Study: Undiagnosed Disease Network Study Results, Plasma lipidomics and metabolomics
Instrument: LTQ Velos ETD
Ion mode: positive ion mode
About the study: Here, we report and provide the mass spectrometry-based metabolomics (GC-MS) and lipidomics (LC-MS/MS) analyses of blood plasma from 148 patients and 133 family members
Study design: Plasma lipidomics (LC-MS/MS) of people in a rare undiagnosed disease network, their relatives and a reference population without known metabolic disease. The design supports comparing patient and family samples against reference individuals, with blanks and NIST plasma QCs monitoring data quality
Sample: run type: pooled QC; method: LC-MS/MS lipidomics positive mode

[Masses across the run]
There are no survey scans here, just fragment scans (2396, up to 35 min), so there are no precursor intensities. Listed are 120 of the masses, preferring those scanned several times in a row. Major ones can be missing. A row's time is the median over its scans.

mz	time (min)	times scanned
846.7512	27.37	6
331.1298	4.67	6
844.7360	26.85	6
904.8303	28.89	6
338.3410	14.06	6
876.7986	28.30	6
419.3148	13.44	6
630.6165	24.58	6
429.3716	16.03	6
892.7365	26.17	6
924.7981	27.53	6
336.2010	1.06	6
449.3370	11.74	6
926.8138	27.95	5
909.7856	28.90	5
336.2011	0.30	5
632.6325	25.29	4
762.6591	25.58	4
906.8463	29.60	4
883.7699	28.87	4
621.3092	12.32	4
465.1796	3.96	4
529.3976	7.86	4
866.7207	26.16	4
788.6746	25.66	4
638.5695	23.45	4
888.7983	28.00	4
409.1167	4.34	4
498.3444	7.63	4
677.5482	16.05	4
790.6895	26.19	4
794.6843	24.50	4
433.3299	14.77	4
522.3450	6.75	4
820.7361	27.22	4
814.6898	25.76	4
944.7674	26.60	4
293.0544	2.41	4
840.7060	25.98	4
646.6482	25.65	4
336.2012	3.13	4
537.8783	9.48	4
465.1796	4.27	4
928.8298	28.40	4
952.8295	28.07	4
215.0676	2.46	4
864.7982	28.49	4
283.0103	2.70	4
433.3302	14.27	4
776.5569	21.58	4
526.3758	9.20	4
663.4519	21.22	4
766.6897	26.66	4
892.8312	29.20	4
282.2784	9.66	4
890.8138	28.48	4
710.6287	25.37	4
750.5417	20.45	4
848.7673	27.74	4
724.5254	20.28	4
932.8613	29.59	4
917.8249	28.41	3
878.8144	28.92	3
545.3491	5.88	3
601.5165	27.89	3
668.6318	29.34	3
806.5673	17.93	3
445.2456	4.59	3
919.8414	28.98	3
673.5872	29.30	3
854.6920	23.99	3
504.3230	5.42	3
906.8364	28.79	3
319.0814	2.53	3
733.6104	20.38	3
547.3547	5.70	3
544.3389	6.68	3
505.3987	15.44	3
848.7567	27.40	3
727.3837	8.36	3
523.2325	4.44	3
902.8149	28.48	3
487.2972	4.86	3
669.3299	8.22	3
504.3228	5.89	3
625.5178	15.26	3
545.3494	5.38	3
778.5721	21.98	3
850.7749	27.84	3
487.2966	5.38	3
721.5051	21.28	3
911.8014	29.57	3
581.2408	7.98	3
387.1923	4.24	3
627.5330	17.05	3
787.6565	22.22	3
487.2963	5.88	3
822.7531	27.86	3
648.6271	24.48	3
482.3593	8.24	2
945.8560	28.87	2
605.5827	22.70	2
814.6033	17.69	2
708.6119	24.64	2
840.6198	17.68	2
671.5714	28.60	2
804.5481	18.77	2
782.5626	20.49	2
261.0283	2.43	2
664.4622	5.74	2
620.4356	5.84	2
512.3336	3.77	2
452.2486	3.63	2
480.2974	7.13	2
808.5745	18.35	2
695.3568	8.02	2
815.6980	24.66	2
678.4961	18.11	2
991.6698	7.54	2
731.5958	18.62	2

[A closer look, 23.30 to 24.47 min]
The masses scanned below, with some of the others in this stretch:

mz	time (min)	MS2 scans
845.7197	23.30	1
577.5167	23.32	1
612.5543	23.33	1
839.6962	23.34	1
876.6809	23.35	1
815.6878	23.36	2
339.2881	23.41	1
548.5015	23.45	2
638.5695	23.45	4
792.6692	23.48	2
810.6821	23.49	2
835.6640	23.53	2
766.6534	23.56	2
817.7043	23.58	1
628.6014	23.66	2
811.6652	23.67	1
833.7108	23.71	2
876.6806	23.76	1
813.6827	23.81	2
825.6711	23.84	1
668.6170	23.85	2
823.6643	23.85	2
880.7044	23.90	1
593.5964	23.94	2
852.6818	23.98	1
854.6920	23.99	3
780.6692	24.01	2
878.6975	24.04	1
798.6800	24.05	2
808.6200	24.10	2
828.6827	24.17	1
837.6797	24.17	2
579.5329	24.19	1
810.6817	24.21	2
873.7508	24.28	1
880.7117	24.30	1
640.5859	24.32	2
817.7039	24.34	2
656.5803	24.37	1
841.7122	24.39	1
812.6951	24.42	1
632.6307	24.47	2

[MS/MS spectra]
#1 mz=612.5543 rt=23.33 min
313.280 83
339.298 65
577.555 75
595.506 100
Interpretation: Likely inorganic or metal-containing ion. (p = 0.80)

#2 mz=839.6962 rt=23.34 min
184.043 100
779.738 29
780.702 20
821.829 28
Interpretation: Likely formula C49H95N2O6P ([M+H]+, ion C49H96N2O6P+). (p = 0.86) Likely class: Sphingolipids. This scan alone may not settle the call.

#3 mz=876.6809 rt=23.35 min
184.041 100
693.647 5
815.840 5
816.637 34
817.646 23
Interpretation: Tentative composition C52H95NO7P+. This scan alone may not settle the call.

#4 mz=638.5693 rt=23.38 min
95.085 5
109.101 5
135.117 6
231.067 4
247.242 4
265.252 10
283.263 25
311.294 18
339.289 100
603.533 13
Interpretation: diacylglycerol; DG 18:1_18:1; C39H72O5; [M+NH4]+.
Peak assignments:
m/z 95.085 C7H11+
m/z 109.101 C8H13+
m/z 135.117 C10H15+
m/z 247.242 C18H31+
m/z 265.252 C18H33O+
m/z 283.263 C18H35O2+
m/z 311.294 C20H39O2+
m/z 339.289 C21H39O3+
m/z 603.533 C39H71O4+ (loss of H2O + NH3)

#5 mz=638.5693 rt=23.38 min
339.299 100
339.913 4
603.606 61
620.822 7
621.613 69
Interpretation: Likely inorganic or metal-containing ion. (p = 0.80)

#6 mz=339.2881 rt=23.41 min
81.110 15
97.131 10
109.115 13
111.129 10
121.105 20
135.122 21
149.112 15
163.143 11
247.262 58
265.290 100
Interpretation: Tentative composition C21H39O3+.

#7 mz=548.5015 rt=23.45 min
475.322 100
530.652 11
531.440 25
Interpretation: The ion is C35H66NO3+. This scan alone may not settle the call. Some main peaks are unassigned, so the spectrum may be mixed.

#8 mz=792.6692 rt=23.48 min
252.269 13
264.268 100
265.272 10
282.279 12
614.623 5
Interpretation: Probably HexCer 42:2;O2, C48H91NO8, as [M+H-H2O]+. (p = 0.82).
Peak assignments:
m/z 252.269 C17H34N+
m/z 264.268 C18H34N+
m/z 282.279 C18H36NO+
m/z 614.623 C42H80NO+

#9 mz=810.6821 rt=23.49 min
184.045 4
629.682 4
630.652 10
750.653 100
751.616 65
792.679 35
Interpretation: Tentative composition C48H92NO8+. This scan alone may not settle the call. Some main peaks are unassigned, so the spectrum may be mixed.

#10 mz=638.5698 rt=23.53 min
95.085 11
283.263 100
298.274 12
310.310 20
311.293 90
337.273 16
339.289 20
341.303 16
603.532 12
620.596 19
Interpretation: diacylglycerol; DG 36:2; C39H72O5; [M+NH4]+.
Peak assignments:
m/z 95.085 C7H11+
m/z 283.263 C18H35O2+
m/z 298.274 C18H36NO2+
m/z 310.310 C20H40NO+
m/z 311.293 C20H39O2+
m/z 337.273 C21H37O3+
m/z 339.289 C21H39O3+
m/z 341.303 C21H41O3+
m/z 603.532 C39H71O4+ (loss of H2O + NH3)

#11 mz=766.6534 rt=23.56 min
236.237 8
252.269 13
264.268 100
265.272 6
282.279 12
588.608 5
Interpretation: Likely formula C46H89NO8 ([M+H-H2O]+, ion C46H88NO7+). (p = 0.99).
Peak assignments:
m/z 236.237 C16H30N+
m/z 252.269 C17H34N+
m/z 264.268 C18H34N+
m/z 282.279 C18H36NO+
m/z 588.608 C40H78NO+

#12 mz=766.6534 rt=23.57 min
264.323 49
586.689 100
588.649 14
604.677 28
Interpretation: The ion is C46H88NO7+. This scan alone may not settle the call. Some main peaks are unassigned, so the spectrum may be mixed.

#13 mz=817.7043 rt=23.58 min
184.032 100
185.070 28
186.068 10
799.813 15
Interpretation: A weak lead: SM 42:1;O2, C47H95N2O6P, [M+H]+. The selected precursor is its M+2 isotope peak. (p = 0.61)

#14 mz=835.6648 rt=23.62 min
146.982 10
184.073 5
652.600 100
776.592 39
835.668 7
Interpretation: [M+Na]+ of SM 42:2;O2, C47H93N2O6P. (p = 0.94).
Peak assignments:
m/z 146.982 C2H5NaO4P+
m/z 776.592 C44H84NNaO6P+ (loss of C3H9N)
m/z 835.668 C47H93N2NaO6P+ precursor

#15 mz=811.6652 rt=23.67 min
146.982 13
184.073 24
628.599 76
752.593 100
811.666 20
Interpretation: Probably SM 40:0;O2, C45H93N2O6P, as [M+Na]+. (p = 0.77).
Peak assignments:
m/z 146.982 C2H5NaO4P+
m/z 752.593 C42H84NNaO6P+ (loss of C3H9N)
m/z 811.666 C45H93N2NaO6P+ precursor

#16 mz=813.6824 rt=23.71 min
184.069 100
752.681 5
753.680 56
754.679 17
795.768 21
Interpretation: Tentative composition C47H94N2O6P+.

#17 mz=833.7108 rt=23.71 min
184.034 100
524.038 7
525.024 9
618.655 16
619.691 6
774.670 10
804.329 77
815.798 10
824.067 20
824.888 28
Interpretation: Tentative composition C47H98N2O7P+. This scan alone may not settle the call.

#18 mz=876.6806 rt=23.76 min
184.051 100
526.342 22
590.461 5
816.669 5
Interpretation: Likely formula C52H94NO7P ([M+H]+, ion C52H95NO7P+). This scan alone may not settle the call. (p = 0.75).
Peak assignments:
m/z 526.342 C29H51O6P+•

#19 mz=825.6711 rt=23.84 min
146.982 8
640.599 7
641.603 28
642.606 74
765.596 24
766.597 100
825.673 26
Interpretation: A weak lead: SM 41:1;O2, C46H93N2O6P, [M+Na]+. The selected precursor is its M+2 isotope peak. (p = 0.59)

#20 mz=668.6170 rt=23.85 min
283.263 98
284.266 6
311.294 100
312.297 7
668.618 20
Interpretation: Tentative composition C41H82NO5+.
Peak assignments:
m/z 283.263 C18H35O2+
m/z 311.294 C20H39O2+
m/z 668.618 C41H82NO5+ precursor

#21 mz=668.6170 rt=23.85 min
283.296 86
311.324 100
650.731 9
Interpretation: Tentative composition C41H82NO5+. This scan alone may not settle the call. Some main peaks are unassigned, so the spectrum may be mixed.

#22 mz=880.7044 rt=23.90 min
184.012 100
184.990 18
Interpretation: Tentative composition C52H97NO7P+. The selected precursor is its M+2 isotope peak. (p = 0.63)

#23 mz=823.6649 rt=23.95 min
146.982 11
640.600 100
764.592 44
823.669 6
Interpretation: Likely formula C46H93N2O6P ([M+Na]+, ion C46H93N2NaO6P+). (p = 0.92). Likely class: Sphingolipids.
Peak assignments:
m/z 146.982 C2H5NaO4P+
m/z 764.592 C43H84NNaO6P+ (loss of C3H9N)
m/z 823.669 C46H93N2NaO6P+ precursor

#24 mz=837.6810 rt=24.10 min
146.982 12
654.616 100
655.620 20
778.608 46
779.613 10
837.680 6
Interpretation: Likely formula C47H95N2O6P ([M+Na]+, ion C47H95N2NaO6P+). (p = 0.99).
Peak assignments:
m/z 146.982 C2H5NaO4P+
m/z 778.608 C44H86NNaO6P+ (loss of C3H9N)
m/z 837.680 C47H95N2NaO6P+ precursor

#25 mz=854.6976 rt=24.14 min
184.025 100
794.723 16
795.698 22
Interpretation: Tentative composition C50H97NO7P+. This scan alone may not settle the call.

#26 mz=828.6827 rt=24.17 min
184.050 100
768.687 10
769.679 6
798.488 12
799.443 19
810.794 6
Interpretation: The ion is C48H95NO7P+. This scan alone may not settle the call. (p = 0.98).
Peak assignments:
m/z 769.679 C47H94O5P+ (loss of CHNO2)

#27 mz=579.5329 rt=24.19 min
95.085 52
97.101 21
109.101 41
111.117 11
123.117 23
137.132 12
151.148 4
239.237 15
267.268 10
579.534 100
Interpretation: Tentative composition C37H71O4+.
Peak assignments:
m/z 95.085 C7H11+
m/z 97.101 C7H13+
m/z 109.101 C8H13+
m/z 111.117 C8H15+
m/z 123.117 C9H15+
m/z 137.132 C10H17+
m/z 151.148 C11H19+
m/z 239.237 C16H31O+
m/z 267.268 C18H35O+
m/z 579.534 C37H71O4+ precursor

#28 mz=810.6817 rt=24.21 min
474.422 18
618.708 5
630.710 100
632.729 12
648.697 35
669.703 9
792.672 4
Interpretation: Tentative composition C48H92NO8+. This scan alone may not settle the call. Some main peaks are unassigned, so the spectrum may be mixed.

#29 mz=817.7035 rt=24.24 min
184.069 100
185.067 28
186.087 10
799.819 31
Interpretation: Tentative composition C47H96N2O6P+. The selected precursor is its M+2 isotope peak.

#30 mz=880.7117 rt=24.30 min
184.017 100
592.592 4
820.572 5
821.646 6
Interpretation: The ion is C52H99NO7P+. This scan alone may not settle the call.

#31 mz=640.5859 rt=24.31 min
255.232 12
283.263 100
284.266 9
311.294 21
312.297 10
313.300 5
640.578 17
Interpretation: Tentative composition C39H78NO5+.
Peak assignments:
m/z 255.232 C16H31O2+
m/z 283.263 C18H35O2+
m/z 311.294 C20H39O2+

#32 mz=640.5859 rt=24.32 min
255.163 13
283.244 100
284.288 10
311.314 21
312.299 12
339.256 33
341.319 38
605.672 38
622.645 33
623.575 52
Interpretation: Tentative composition C39H78NO5+.

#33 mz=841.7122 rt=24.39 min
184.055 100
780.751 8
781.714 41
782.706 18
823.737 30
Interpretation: The ion is C49H98N2O6P+. This scan alone may not settle the call. Some main peaks are unassigned, so the spectrum may be mixed.

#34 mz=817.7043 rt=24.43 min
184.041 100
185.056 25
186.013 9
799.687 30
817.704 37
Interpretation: Tentative composition C47H96N2O6P+. The selected precursor is its M+2 isotope peak.

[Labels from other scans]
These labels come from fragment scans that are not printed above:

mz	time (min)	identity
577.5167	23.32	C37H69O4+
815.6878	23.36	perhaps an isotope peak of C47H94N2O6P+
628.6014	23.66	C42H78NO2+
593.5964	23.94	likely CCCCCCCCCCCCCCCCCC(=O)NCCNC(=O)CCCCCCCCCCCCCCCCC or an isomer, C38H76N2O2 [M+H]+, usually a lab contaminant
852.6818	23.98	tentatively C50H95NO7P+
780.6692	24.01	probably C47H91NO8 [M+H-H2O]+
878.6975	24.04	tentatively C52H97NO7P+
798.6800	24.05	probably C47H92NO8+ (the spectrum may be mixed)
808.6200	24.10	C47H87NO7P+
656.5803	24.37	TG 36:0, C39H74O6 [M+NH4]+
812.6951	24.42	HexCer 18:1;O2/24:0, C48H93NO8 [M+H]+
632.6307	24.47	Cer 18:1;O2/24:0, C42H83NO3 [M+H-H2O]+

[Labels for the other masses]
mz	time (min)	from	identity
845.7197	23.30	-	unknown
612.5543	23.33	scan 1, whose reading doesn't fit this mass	unknown
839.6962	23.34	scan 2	probably C49H95N2O6P [M+H]+
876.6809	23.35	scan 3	tentatively C52H95NO7P+
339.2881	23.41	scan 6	tentatively C21H39O3+
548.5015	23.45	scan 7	probably C35H66NO3+ (the spectrum may be mixed)
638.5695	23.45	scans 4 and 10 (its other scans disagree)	DG 18:1_18:1, C39H72O5 [M+NH4]+
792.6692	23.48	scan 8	likely HexCer 42:2;O2, C48H91NO8 [M+H-H2O]+
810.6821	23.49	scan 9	tentatively C48H92NO8+ (the spectrum may be mixed)
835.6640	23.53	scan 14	SM 42:2;O2, C47H93N2O6P [M+Na]+
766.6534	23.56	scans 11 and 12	probably C46H89NO8 [M+H-H2O]+
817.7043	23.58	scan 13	perhaps an isotope peak of C47H96N2O6P+
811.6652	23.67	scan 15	likely SM 40:0;O2, C45H93N2O6P [M+Na]+
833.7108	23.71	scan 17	tentatively C47H98N2O7P+
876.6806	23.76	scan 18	probably C52H94NO7P [M+H]+
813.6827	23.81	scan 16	tentatively C47H94N2O6P+
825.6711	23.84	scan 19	perhaps an isotope peak of C46H93N2NaO6P+
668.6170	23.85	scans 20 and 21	tentatively C41H82NO5+
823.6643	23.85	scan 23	probably C46H93N2O6P [M+Na]+
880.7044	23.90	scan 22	perhaps an isotope peak of C52H97NO7P+
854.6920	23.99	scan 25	tentatively C50H97NO7P+
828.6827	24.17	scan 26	probably C48H95NO7P+
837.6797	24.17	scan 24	probably C47H95N2O6P [M+Na]+
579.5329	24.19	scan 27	tentatively C37H71O4+
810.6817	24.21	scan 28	tentatively C48H92NO8+ (the spectrum may be mixed)
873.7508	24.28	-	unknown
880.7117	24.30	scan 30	probably C52H99NO7P+
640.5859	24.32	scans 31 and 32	tentatively C39H78NO5+
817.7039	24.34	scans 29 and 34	perhaps an isotope peak of C47H96N2O6P+
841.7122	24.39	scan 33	probably C49H98N2O6P+ (the spectrum may be mixed)